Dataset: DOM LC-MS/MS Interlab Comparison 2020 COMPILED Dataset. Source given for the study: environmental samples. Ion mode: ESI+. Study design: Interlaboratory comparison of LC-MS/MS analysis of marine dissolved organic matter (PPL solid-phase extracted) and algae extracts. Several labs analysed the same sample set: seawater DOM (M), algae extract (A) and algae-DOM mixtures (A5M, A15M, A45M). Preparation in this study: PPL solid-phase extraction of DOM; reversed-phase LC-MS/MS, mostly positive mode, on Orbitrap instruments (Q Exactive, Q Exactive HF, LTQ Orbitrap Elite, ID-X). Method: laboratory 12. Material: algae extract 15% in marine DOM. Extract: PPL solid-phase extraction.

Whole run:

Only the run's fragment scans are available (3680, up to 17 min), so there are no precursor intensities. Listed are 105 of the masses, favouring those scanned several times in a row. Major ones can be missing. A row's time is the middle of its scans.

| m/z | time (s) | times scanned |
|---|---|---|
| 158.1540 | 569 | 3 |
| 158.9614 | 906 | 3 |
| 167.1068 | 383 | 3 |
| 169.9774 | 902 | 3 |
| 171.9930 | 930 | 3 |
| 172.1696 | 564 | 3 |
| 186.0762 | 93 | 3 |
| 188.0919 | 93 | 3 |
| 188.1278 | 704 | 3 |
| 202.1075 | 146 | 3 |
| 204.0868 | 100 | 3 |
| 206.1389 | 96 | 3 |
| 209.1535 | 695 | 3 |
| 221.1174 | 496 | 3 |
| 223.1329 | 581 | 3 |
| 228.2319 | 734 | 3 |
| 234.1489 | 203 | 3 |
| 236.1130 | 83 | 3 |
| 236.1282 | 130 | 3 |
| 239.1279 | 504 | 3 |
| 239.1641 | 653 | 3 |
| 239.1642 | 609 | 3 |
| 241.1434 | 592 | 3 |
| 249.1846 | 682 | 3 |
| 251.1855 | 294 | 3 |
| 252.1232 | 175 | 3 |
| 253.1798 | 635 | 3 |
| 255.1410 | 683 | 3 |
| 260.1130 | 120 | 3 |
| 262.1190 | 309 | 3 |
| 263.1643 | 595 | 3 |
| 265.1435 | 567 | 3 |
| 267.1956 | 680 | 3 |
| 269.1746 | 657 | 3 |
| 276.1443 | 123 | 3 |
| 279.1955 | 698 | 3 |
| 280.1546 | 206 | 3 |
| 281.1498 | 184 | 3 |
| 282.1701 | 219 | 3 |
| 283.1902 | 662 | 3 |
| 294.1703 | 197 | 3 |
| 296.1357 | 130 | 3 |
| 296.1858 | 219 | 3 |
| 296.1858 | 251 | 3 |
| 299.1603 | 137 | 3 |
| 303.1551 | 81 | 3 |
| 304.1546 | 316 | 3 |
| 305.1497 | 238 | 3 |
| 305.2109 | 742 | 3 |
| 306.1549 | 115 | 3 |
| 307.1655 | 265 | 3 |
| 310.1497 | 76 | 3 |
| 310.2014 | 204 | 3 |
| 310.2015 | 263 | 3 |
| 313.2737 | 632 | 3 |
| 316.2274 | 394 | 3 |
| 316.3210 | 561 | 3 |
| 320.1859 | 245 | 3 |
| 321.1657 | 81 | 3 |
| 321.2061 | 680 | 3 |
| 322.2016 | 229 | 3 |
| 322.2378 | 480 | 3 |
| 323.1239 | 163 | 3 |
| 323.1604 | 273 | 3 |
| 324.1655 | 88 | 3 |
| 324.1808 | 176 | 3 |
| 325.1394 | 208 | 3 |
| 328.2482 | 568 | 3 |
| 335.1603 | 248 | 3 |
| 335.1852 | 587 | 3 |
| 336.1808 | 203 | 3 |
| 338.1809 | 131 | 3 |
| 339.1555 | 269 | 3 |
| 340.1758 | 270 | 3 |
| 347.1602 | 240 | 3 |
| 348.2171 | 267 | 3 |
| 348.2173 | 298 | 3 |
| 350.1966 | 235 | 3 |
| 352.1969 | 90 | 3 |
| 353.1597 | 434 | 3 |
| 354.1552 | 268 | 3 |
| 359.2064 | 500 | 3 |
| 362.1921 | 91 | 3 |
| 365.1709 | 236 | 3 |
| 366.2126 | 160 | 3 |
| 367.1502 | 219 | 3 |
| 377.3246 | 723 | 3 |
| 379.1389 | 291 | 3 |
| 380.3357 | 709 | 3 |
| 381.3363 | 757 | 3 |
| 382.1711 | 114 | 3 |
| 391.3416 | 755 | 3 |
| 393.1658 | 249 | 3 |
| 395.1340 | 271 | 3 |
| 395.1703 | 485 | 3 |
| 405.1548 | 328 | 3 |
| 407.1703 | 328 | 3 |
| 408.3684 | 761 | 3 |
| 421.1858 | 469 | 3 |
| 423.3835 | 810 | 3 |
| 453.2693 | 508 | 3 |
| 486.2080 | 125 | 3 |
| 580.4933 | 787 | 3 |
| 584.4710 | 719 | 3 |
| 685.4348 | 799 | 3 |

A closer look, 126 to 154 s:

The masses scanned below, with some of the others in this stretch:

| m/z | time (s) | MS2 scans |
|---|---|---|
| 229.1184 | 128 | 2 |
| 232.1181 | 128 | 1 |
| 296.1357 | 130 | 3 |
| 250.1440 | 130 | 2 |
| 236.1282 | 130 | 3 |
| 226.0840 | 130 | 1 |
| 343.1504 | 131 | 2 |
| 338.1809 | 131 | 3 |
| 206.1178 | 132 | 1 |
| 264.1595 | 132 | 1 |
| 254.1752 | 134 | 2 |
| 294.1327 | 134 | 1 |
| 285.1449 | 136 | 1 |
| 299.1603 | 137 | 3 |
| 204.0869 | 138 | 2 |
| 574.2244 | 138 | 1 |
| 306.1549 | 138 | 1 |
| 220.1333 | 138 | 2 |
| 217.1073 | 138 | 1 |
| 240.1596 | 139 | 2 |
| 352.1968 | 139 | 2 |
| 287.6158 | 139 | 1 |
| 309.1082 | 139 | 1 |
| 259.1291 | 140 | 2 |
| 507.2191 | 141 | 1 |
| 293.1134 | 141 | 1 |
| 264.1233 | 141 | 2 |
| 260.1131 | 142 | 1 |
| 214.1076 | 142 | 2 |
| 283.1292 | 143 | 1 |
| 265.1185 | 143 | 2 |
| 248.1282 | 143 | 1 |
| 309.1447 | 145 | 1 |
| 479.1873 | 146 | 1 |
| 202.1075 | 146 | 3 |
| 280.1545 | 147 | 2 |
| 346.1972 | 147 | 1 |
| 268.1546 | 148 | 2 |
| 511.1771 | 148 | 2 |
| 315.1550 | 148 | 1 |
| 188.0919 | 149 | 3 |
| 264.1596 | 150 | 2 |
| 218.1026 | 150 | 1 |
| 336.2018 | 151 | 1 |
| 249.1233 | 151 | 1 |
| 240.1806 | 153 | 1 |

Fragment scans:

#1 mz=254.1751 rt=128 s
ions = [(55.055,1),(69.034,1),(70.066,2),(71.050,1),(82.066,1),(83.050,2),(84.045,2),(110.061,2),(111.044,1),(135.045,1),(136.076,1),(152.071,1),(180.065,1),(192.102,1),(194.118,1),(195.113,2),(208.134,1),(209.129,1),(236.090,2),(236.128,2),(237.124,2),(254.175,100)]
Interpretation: Best ion formula, uncertain: C14H24NO3+. A better scan would help confirm this.
Annotated peaks: 55.055 C4H7+ loss of C10H17NO3; 69.034 C4H5O+ loss of C10H19NO2; 70.066 C4H8N+ loss of C10H16O3; 71.050 C4H7O+ loss of C10H17NO2; 82.066 C5H8N+ loss of C9H16O3; 83.050 C5H7O+ loss of C9H17NO2; 84.045 C4H6NO+ loss of C10H18O2; 110.061 C6H8NO+ loss of C8H16O2; 111.044 C6H7O2+ loss of C8H17NO; 135.045 C8H7O2+; 136.076 C8H10NO+ loss of C6H14O2; 152.071 C8H10NO2+ loss of C6H14O; 192.102 C11H14NO2+; 194.118 C11H16NO2+ loss of C3H8O; 208.134 C12H18NO2+ loss of C2H6O; 254.175 precursor

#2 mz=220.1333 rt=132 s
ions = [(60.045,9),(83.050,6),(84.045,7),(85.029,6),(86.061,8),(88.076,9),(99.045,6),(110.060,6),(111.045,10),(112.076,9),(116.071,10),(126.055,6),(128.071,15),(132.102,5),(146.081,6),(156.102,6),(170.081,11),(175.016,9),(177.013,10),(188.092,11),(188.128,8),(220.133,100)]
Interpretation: C13H18NO2+; most likely C13H17NO2 as [M+H]+. No structure assigned.
Annotated peaks: 60.045 C2H6NO+ loss of C11H12O; 83.050 C5H7O+ loss of C8H11NO; 84.045 C4H6NO+ loss of C9H12O; 85.029 C4H5O2+ loss of C9H13N; 86.061 C4H8NO+ loss of C9H10O; 88.076 C4H10NO+ loss of C9H8O; 99.045 C5H7O2+ loss of C8H11N; 110.060 C6H8NO+ loss of C7H10O; 111.045 C6H7O2+ loss of C7H11N; 112.076 C6H10NO+ loss of C7H8O; 116.071 C5H10NO2+ loss of C8H8; 126.055 C6H8NO2+ loss of C7H10; 128.071 C6H10NO2+ loss of C7H8; 132.102 C6H14NO2+ loss of C7H4; 156.102 C8H14NO2+ loss of C5H4; 220.133 precursor

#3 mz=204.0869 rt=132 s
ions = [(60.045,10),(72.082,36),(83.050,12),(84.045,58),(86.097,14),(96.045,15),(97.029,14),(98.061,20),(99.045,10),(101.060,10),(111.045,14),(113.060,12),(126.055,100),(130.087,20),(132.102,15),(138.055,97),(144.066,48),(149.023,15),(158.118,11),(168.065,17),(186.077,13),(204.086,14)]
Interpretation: [M+H-H2O]+ of C8H15NO6; probably N-acetylglucosamine, CC(=O)NC1C(O)OC(CO)C(O)C1O or a near isomer. Class: Organooxygen compounds.
Candidates for C8H15NO6 [M+H-H2O]+, with the chance of each: N-acetylglucosamine, CC(=O)NC1C(O)OC(CO)C(O)C1O: 0.21; N-Acetyl-D-Mannosamine, CC(=O)NC(C=O)C(O)C(O)C(O)CO: 0.05; CC(=O)NC1C(O)C(O)OC(CO)C1O: 0.04; not listed: 0.70
Annotated peaks: 60.045 C2H6NO+ loss of C6H8O4; 72.082 C4H10N+ loss of C4H4O5; 83.050 C5H7O+ loss of C3H7NO4; 84.045 C4H6NO+ loss of C4H8O4; 86.097 C5H12N+ loss of C3H2O5; 96.045 C5H6NO+ loss of C3H8O4; 97.029 C5H5O2+ loss of C3H9NO3; 98.061 C5H8NO+ loss of C3H6O4; 99.045 C5H7O2+ loss of C3H7NO3; 101.060 C5H9O2+ loss of C3H5NO3; 111.045 C6H7O2+ loss of C2H7NO3; 113.060 C6H9O2+ loss of C2H5NO3; 126.055 C6H8NO2+ loss of C2H6O3; 130.087 C6H12NO2+ loss of C2H2O3; 132.102 C6H14NO2+ loss of C2O3; 138.055 C7H8NO2+; 144.066 C6H10NO3+ loss of C2H4O2; 168.065 C8H10NO3+ loss of 2 H2O; 186.077 C8H12NO4+ loss of H2O; 204.086 precursor

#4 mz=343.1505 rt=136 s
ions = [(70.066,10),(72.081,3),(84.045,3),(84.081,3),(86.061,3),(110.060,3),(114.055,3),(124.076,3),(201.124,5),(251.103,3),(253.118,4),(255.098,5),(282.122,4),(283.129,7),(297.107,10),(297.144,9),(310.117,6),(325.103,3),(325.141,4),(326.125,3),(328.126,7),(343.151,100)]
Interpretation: C15H23N2O7+; most likely C15H22N2O7 as [M+H]+. No structure assigned.
Annotated peaks: 70.066 C4H8N+; 72.081 C4H10N+; 84.045 C4H6NO+; 84.081 C5H10N+; 86.061 C4H8NO+; 110.060 C6H8NO+; 114.055 C5H8NO2+; 124.076 C7H10NO+; 201.124 C9H17N2O3+ loss of C6H6O4; 251.103 C12H15N2O4+ loss of C3H8O3; 253.118 C12H17N2O4+ loss of C3H6O3; 255.098 C11H15N2O5+ loss of C4H8O2; 282.122 C13H18N2O5+•; 283.129 C13H19N2O5+ loss of C2H4O2; 310.117 C14H18N2O6+•; 325.141 C15H21N2O6+ loss of H2O; 326.125 C15H20NO7+ loss of NH3; 328.126 C14H20N2O7+•; 343.151 precursor

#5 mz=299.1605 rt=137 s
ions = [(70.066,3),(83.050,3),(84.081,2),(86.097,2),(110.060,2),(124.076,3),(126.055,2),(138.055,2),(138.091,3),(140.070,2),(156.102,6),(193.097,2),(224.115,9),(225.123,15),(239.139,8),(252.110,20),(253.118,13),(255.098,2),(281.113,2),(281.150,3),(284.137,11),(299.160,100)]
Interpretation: Best ion formula, uncertain: C14H23N2O5+.
Annotated peaks: 70.066 C4H8N+; 83.050 C5H7O+; 84.081 C5H10N+; 86.097 C5H12N+; 110.060 C6H8NO+ loss of C8H15NO4; 124.076 C7H10NO+ loss of C7H13NO4; 126.055 C6H8NO2+ loss of C8H15NO3; 138.055 C7H8NO2+ loss of C7H15NO3; 138.091 C8H12NO+ loss of C6H11NO4; 156.102 C8H14NO2+ loss of C6H9NO3; 193.097 C10H13N2O2+ loss of C4H10O3; 225.123 C11H17N2O3+ loss of C3H6O2; 239.139 C12H19N2O3+ loss of C2H4O2; 252.110 C12H16N2O4+•; 255.098 C11H15N2O5+ loss of C3H8; 281.150 C14H21N2O4+ loss of H2O; 284.137 C13H20N2O5+•; 299.160 precursor

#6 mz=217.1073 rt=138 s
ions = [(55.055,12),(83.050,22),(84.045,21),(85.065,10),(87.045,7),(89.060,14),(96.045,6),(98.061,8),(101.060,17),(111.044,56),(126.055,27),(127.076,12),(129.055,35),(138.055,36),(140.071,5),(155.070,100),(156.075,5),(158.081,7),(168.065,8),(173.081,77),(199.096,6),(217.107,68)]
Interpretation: C10H17O5+; most likely C10H16O5 as [M+H]+. No structure assigned.
Candidates for C10H16O5 [M+H]+, with the chance of each: Lactone G (AA-DEG), O=C1CCCCC(=O)OCCOCCO1: 0.40; not listed: 0.60
Annotated peaks: 55.055 C4H7+ loss of C6H10O5; 83.050 C5H7O+ loss of C5H10O4; 85.065 C5H9O+ loss of C5H8O4; 87.045 C4H7O2+ loss of C6H10O3; 89.060 C4H9O2+ loss of C6H8O3; 101.060 C5H9O2+ loss of C5H8O3; 111.044 C6H7O2+ loss of C4H10O3; 127.076 C7H11O2+ loss of C3H6O3; 129.055 C6H9O3+ loss of C4H8O2; 155.070 C8H11O3+ loss of C2H6O2; 173.081 C8H13O4+ loss of C2H4O; 217.107 precursor

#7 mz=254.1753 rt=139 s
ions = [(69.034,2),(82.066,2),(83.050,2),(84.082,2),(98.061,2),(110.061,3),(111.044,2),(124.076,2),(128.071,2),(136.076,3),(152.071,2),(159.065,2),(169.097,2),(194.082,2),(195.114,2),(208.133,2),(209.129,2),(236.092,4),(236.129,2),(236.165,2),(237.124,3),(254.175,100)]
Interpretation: Best ion formula, uncertain: C14H24NO3+.
Annotated peaks: 69.034 C4H5O+ loss of C10H19NO2; 82.066 C5H8N+ loss of C9H16O3; 83.050 C5H7O+ loss of C9H17NO2; 84.082 C5H10N+ loss of C9H14O3; 98.061 C5H8NO+ loss of C9H16O2; 110.061 C6H8NO+ loss of C8H16O2; 111.044 C6H7O2+ loss of C8H17NO; 124.076 C7H10NO+ loss of C7H14O2; 128.071 C6H10NO2+ loss of C8H14O; 136.076 C8H10NO+ loss of C6H14O2; 152.071 C8H10NO2+ loss of C6H14O; 208.133 C12H18NO2+ loss of C2H6O; 236.165 C14H22NO2+ loss of H2O; 254.175 precursor

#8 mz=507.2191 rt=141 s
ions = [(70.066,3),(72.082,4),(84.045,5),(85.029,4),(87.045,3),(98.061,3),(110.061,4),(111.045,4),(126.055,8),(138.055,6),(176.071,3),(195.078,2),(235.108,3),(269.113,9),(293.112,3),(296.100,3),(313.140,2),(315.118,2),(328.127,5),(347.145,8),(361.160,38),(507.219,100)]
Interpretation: Best ion formula, uncertain: C21H35N2O12+.
Annotated peaks: 70.066 C4H8N+; 72.082 C4H10N+; 84.045 C4H6NO+; 85.029 C4H5O2+; 87.045 C4H7O2+; 98.061 C5H8NO+; 110.061 C6H8NO+; 111.045 C6H7O2+; 126.055 C6H8NO2+; 138.055 C7H8NO2+; 176.071 C10H10NO2+; 235.108 C12H15N2O3+; 269.113 C12H17N2O5+; 313.140 C14H21N2O6+ loss of C7H14O6; 328.127 C14H20N2O7+•; 347.145 C14H23N2O8+ loss of C7H12O4; 507.219 precursor

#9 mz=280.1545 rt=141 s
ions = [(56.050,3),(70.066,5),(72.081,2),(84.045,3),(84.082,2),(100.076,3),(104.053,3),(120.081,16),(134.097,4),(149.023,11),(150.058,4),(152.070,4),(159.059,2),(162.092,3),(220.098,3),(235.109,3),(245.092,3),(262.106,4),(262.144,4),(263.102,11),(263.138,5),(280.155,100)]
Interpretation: Best ion formula, uncertain: C15H22NO4+.
Annotated peaks: 56.050 C3H6N+; 70.066 C4H8N+; 72.081 C4H10N+; 84.045 C4H6NO+ loss of C11H16O3; 84.082 C5H10N+ loss of C10H12O4; 100.076 C5H10NO+ loss of C10H12O3; 120.081 C8H10N+ loss of C7H12O4; 134.097 C9H12N+ loss of C6H10O4; 149.023 C8H5O3+ loss of C7H17NO; 152.070 C8H10NO2+ loss of C7H12O2; 162.092 C10H12NO+ loss of C5H10O3; 220.098 C12H14NO3+ loss of C3H8O; 262.144 C15H20NO3+ loss of H2O; 280.155 precursor

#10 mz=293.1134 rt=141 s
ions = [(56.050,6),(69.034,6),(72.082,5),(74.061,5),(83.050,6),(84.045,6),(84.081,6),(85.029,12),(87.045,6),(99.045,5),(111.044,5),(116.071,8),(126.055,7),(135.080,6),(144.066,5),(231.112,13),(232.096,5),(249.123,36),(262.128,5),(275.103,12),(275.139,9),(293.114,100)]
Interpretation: Composition C14H17N2O5+; not identified further.
Annotated peaks: 56.050 C3H6N+; 69.034 C4H5O+; 72.082 C4H10N+; 74.061 C3H8NO+; 83.050 C5H7O+; 84.045 C4H6NO+; 84.081 C5H10N+; 85.029 C4H5O2+; 87.045 C4H7O2+; 99.045 C5H7O2+ loss of C9H10N2O3; 111.044 C6H7O2+ loss of C8H10N2O3; 116.071 C5H10NO2+ loss of C9H7NO3; 126.055 C6H8NO2+ loss of C8H9NO3; 135.080 C9H11O+ loss of C5H6N2O4; 144.066 C6H10NO3+ loss of C8H7NO2; 249.123 C13H17N2O3+ loss of CO2; 275.103 C14H15N2O4+ loss of H2O; 293.114 precursor

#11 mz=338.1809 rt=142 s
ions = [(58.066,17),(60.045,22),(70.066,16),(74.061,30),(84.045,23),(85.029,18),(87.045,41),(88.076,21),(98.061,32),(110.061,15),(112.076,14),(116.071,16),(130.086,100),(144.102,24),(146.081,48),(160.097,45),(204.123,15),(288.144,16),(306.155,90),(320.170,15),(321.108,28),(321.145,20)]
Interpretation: Composition C14H28NO8+; not identified further.
Annotated peaks: 58.066 C3H8N+; 60.045 C2H6NO+; 70.066 C4H8N+; 74.061 C3H8NO+; 84.045 C4H6NO+; 85.029 C4H5O2+; 87.045 C4H7O2+; 88.076 C4H10NO+; 98.061 C5H8NO+; 110.061 C6H8NO+; 112.076 C6H10NO+; 116.071 C5H10NO2+; 130.086 C6H12NO2+; 144.102 C7H14NO2+ loss of C7H14O6; 146.081 C6H12NO3+ loss of C8H16O5; 160.097 C7H14NO3+ loss of C7H14O5; 204.123 C9H18NO4+ loss of C5H10O4; 288.144 C13H22NO6+; 306.155 C13H24NO7+ loss of CH4O

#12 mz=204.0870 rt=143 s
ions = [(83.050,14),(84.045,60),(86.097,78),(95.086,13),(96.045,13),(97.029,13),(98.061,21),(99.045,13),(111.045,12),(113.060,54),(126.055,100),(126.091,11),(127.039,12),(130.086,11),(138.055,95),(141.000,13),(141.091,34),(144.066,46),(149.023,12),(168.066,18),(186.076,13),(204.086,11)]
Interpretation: Composition C8H14NO5+; not identified further.
Annotated peaks: 83.050 C5H7O+ loss of C3H7NO4; 84.045 C4H6NO+ loss of C4H8O4; 86.097 C5H12N+ loss of C3H2O5; 95.086 C7H11+ loss of CH3NO5; 96.045 C5H6NO+ loss of C3H8O4; 97.029 C5H5O2+ loss of C3H9NO3; 98.061 C5H8NO+ loss of C3H6O4; 99.045 C5H7O2+ loss of C3H7NO3; 111.045 C6H7O2+ loss of C2H7NO3; 113.060 C6H9O2+ loss of C2H5NO3; 126.055 C6H8NO2+ loss of C2H6O3; 126.091 C7H12NO+ loss of CH2O4; 127.039 C6H7O3+ loss of C2H7NO2; 130.086 C6H12NO2+ loss of C2H2O3; 138.055 C7H8NO2+; 144.066 C6H10NO3+ loss of C2H4O2; 168.066 C8H10NO3+ loss of 2 H2O; 186.076 C8H12NO4+ loss of H2O; 204.086 precursor

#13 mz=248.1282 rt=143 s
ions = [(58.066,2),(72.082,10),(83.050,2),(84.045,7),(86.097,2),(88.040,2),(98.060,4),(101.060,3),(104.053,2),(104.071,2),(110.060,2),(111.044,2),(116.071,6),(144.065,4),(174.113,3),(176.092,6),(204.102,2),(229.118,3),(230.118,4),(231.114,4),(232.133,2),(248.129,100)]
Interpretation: Composition C14H18NO3+; not identified further.
Annotated peaks: 58.066 C3H8N+ loss of C11H10O3; 72.082 C4H10N+ loss of C10H8O3; 83.050 C5H7O+ loss of C9H11NO2; 84.045 C4H6NO+ loss of C10H12O2; 86.097 C5H12N+ loss of C9H6O3; 88.040 C3H6NO2+ loss of C11H12O; 98.060 C5H8NO+ loss of C9H10O2; 101.060 C5H9O2+ loss of C9H9NO; 104.071 C4H10NO2+ loss of C10H8O; 110.060 C6H8NO+ loss of C8H10O2; 111.044 C6H7O2+ loss of C8H11NO; 116.071 C5H10NO2+ loss of C9H8O; 144.065 C6H10NO3+ loss of C8H8; 204.102 C12H14NO2+ loss of C2H4O; 230.118 C14H16NO2+ loss of H2O; 248.129 precursor

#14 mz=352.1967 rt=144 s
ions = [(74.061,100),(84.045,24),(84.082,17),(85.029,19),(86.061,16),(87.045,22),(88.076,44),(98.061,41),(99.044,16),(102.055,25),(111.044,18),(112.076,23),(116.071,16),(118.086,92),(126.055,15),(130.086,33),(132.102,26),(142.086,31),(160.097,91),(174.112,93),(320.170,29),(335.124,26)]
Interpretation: C15H30NO8+; most likely C15H29NO8 as [M+H]+. No structure assigned. Class: Organooxygen compounds.
Annotated peaks: 74.061 C3H8NO+; 84.045 C4H6NO+; 84.082 C5H10N+; 85.029 C4H5O2+; 86.061 C4H8NO+; 87.045 C4H7O2+; 88.076 C4H10NO+; 98.061 C5H8NO+; 99.044 C5H7O2+; 102.055 C4H8NO2+; 111.044 C6H7O2+; 112.076 C6H10NO+; 116.071 C5H10NO2+; 118.086 C5H12NO2+; 126.055 C6H8NO2+; 130.086 C6H12NO2+; 132.102 C6H14NO2+; 142.086 C7H12NO2+; 160.097 C7H14NO3+ loss of C8H16O5; 174.112 C8H16NO3+ loss of C7H14O5; 320.170 C14H26NO7+ loss of CH4O

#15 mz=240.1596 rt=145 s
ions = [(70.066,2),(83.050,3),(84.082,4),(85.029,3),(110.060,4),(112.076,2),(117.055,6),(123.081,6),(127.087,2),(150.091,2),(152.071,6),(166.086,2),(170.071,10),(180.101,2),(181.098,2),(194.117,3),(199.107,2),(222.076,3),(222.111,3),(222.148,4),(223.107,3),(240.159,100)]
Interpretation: C13H22NO3+; most likely C13H21NO3 as [M+H]+. No structure assigned.
Annotated peaks: 70.066 C4H8N+ loss of C9H14O3; 83.050 C5H7O+ loss of C8H15NO2; 84.082 C5H10N+ loss of C8H12O3; 85.029 C4H5O2+ loss of C9H17NO; 110.060 C6H8NO+ loss of C7H14O2; 112.076 C6H10NO+ loss of C7H12O2; 117.055 C5H9O3+ loss of C8H13N; 150.091 C9H12NO+ loss of C4H10O2; 152.071 C8H10NO2+ loss of C5H12O; 166.086 C9H12NO2+ loss of C4H10O; 240.159 precursor

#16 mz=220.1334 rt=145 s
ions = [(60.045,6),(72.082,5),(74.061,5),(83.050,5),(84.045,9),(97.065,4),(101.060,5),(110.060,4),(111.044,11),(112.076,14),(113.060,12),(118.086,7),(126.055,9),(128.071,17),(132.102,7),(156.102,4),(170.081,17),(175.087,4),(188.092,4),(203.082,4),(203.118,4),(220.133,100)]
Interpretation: C13H18NO2+; most likely C13H17NO2 as [M+H]+. No structure assigned.
Annotated peaks: 60.045 C2H6NO+ loss of C11H12O; 72.082 C4H10N+ loss of C9H8O2; 74.061 C3H8NO+ loss of C10H10O; 83.050 C5H7O+ loss of C8H11NO; 84.045 C4H6NO+ loss of C9H12O; 97.065 C6H9O+ loss of C7H9NO; 101.060 C5H9O2+ loss of C8H9N; 110.060 C6H8NO+ loss of C7H10O; 111.044 C6H7O2+ loss of C7H11N; 112.076 C6H10NO+ loss of C7H8O; 113.060 C6H9O2+ loss of C7H9N; 118.086 C5H12NO2+ loss of C8H6; 126.055 C6H8NO2+ loss of C7H10; 128.071 C6H10NO2+ loss of C7H8; 132.102 C6H14NO2+ loss of C7H4; 156.102 C8H14NO2+ loss of C5H4; 220.133 precursor

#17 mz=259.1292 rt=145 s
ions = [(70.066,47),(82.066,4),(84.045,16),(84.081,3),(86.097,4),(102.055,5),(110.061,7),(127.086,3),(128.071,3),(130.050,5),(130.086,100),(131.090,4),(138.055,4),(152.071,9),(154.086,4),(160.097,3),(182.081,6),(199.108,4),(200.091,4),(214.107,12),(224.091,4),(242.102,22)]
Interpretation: C11H19N2O5+; most likely C11H18N2O5 as [M+H]+. No structure assigned. Class: Carboxylic acids and derivatives.
Annotated peaks: 70.066 C4H8N+ loss of C7H11NO5; 84.045 C4H6NO+ loss of C7H13NO4; 102.055 C4H8NO2+ loss of C7H11NO3; 110.061 C6H8NO+ loss of C5H11NO4; 130.050 C5H8NO3+ loss of C6H11NO2; 130.086 C6H12NO2+ loss of C5H7NO3; 138.055 C7H8NO2+ loss of C4H11NO3; 152.071 C8H10NO2+ loss of C3H9NO3; 182.081 C9H12NO3+ loss of C2H7NO2; 214.107 C10H16NO4+ loss of CH3NO

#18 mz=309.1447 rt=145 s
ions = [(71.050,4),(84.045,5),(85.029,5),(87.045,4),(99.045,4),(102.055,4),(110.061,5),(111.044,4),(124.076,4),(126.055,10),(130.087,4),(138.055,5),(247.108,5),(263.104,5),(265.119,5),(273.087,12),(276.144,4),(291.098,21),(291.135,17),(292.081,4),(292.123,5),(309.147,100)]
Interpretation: C15H21N2O5+; most likely C15H20N2O5 as [M+H]+. No structure assigned. A better scan would help confirm this.
Candidates for C15H20N2O5 [M+H]+, with the chance of each: COC(=O)CCC(N)C(=O)NC(Cc1ccccc1)C(=O)O (in silico): 0.11; not listed: 0.89
Annotated peaks: 71.050 C4H7O+; 84.045 C4H6NO+; 85.029 C4H5O2+; 87.045 C4H7O2+; 99.045 C5H7O2+; 102.055 C4H8NO2+; 110.061 C6H8NO+ loss of C9H13NO4; 111.044 C6H7O2+ loss of C9H14N2O3; 124.076 C7H10NO+ loss of C8H11NO4; 126.055 C6H8NO2+ loss of C9H13NO3; 130.087 C6H12NO2+ loss of C9H9NO3; 138.055 C7H8NO2+ loss of C8H13NO3; 247.108 C13H15N2O3+ loss of C2H6O2; 263.104 C13H15N2O4+ loss of C2H6O; 265.119 C13H17N2O4+ loss of C2H4O; 291.135 C15H19N2O4+ loss of H2O; 309.147 precursor

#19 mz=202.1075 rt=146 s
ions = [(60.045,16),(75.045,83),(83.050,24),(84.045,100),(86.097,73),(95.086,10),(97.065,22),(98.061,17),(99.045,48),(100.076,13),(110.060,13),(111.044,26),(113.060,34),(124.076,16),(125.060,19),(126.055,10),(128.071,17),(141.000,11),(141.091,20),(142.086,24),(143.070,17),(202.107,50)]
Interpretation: Composition C9H16NO4+; not identified further.
Annotated peaks: 60.045 C2H6NO+ loss of C7H10O3; 75.045 C3H7O2+ loss of C6H9NO2; 83.050 C5H7O+ loss of C4H9NO3; 84.045 C4H6NO+ loss of C5H10O3; 86.097 C5H12N+ loss of C4H4O4; 95.086 C7H11+ loss of C2H5NO4; 97.065 C6H9O+ loss of C3H7NO3; 98.061 C5H8NO+ loss of C4H8O3; 99.045 C5H7O2+ loss of C4H9NO2; 100.076 C5H10NO+ loss of C4H6O3; 110.060 C6H8NO+ loss of C3H8O3; 111.044 C6H7O2+ loss of C3H9NO2; 113.060 C6H9O2+ loss of C3H7NO2; 124.076 C7H10NO+ loss of C2H6O3; 125.060 C7H9O2+ loss of C2H7NO2; 126.055 C6H8NO2+ loss of C3H8O2; 128.071 C6H10NO2+ loss of C3H6O2; 141.091 C8H13O2+ loss of CH3NO2; 142.086 C7H12NO2+ loss of C2H4O2; 143.070 C7H11O3+ loss of C2H5NO; 202.107 precursor

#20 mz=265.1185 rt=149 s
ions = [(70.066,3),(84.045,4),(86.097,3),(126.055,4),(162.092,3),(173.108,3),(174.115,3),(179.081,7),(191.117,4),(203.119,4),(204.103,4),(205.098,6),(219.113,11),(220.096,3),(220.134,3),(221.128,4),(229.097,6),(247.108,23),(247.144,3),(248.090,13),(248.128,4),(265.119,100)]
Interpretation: Composition C13H17N2O4+; not identified further.
Annotated peaks: 70.066 C4H8N+ loss of C9H9NO4; 84.045 C4H6NO+ loss of C9H11NO3; 86.097 C5H12N+ loss of C8H5NO4; 126.055 C6H8NO2+ loss of C7H9NO2; 162.092 C10H12NO+ loss of C3H5NO3; 173.108 C11H13N2+ loss of C2H4O4; 174.115 C11H14N2+•; 179.081 C9H11N2O2+ loss of C4H6O2; 203.119 C12H15N2O+ loss of CH2O3; 204.103 C12H14NO2+ loss of CH3NO2; 205.098 C11H13N2O2+ loss of C2H4O2; 219.113 C12H15N2O2+ loss of CH2O2; 229.097 C13H13N2O2+ loss of 2 H2O; 247.108 C13H15N2O3+ loss of H2O; 265.119 precursor

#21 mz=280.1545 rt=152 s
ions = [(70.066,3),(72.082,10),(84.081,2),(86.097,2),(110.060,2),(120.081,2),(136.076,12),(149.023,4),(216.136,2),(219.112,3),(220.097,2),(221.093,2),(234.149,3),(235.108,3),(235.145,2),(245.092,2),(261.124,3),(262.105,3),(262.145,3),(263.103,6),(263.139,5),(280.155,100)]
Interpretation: Composition C15H22NO4+; not identified further.
Annotated peaks: 70.066 C4H8N+; 72.082 C4H10N+; 84.081 C5H10N+ loss of C10H12O4; 86.097 C5H12N+ loss of C10H10O4; 110.060 C6H8NO+ loss of C9H14O3; 120.081 C8H10N+ loss of C7H12O4; 136.076 C8H10NO+ loss of C7H12O3; 149.023 C8H5O3+ loss of C7H17NO; 220.097 C12H14NO3+ loss of C3H8O; 234.149 C14H20NO2+ loss of CH2O2; 262.145 C15H20NO3+ loss of H2O; 280.155 precursor

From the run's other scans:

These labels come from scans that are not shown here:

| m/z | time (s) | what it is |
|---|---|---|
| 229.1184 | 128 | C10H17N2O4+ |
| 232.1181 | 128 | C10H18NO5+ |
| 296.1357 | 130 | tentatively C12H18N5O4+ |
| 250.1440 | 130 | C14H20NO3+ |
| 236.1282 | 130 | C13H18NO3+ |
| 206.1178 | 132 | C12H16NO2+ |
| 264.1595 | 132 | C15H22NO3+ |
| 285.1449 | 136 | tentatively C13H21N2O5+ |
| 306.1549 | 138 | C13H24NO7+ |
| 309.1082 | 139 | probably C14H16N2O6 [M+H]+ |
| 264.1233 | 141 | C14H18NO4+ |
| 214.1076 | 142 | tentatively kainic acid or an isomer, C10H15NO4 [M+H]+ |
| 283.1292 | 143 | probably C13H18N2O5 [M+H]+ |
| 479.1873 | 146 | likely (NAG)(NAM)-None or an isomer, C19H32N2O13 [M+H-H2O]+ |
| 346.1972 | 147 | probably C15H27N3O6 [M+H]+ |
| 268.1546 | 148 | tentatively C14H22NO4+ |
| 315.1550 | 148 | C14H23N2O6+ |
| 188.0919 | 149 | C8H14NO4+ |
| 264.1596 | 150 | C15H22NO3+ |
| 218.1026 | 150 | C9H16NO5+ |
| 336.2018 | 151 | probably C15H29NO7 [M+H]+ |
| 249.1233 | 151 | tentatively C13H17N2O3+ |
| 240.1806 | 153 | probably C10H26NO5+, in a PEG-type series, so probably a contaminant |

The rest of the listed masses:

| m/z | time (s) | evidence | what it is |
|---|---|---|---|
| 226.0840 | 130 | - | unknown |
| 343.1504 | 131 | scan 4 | probably C15H22N2O7 [M+H]+ |
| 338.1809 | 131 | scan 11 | C14H28NO8+ |
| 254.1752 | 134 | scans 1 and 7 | tentatively C14H24NO3+ |
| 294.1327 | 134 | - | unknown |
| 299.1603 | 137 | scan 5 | tentatively C14H23N2O5+ |
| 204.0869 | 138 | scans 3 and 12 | likely N-acetylglucosamine or an isomer, C8H15NO6 [M+H-H2O]+ |
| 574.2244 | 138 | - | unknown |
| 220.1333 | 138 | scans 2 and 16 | probably C13H17NO2 [M+H]+ |
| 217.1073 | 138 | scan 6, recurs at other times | probably C10H16O5 [M+H]+ (perhaps background, or a peak's tail) |
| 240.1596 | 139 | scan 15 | probably C13H21NO3 [M+H]+ |
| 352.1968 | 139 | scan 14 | probably C15H29NO8 [M+H]+ |
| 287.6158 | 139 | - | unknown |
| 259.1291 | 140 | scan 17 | probably C11H18N2O5 [M+H]+ |
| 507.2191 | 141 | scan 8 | tentatively C21H35N2O12+ |
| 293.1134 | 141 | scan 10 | C14H17N2O5+ |
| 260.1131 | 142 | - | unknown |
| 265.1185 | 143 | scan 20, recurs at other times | C13H17N2O4+ (perhaps background, or a peak's tail) |
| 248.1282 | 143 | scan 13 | C14H18NO3+ |
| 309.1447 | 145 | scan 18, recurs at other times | probably C15H20N2O5 [M+H]+ (perhaps background, or a peak's tail) |
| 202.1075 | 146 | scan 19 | C9H16NO4+ |
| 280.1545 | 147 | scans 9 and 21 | tentatively C15H22NO4+ |
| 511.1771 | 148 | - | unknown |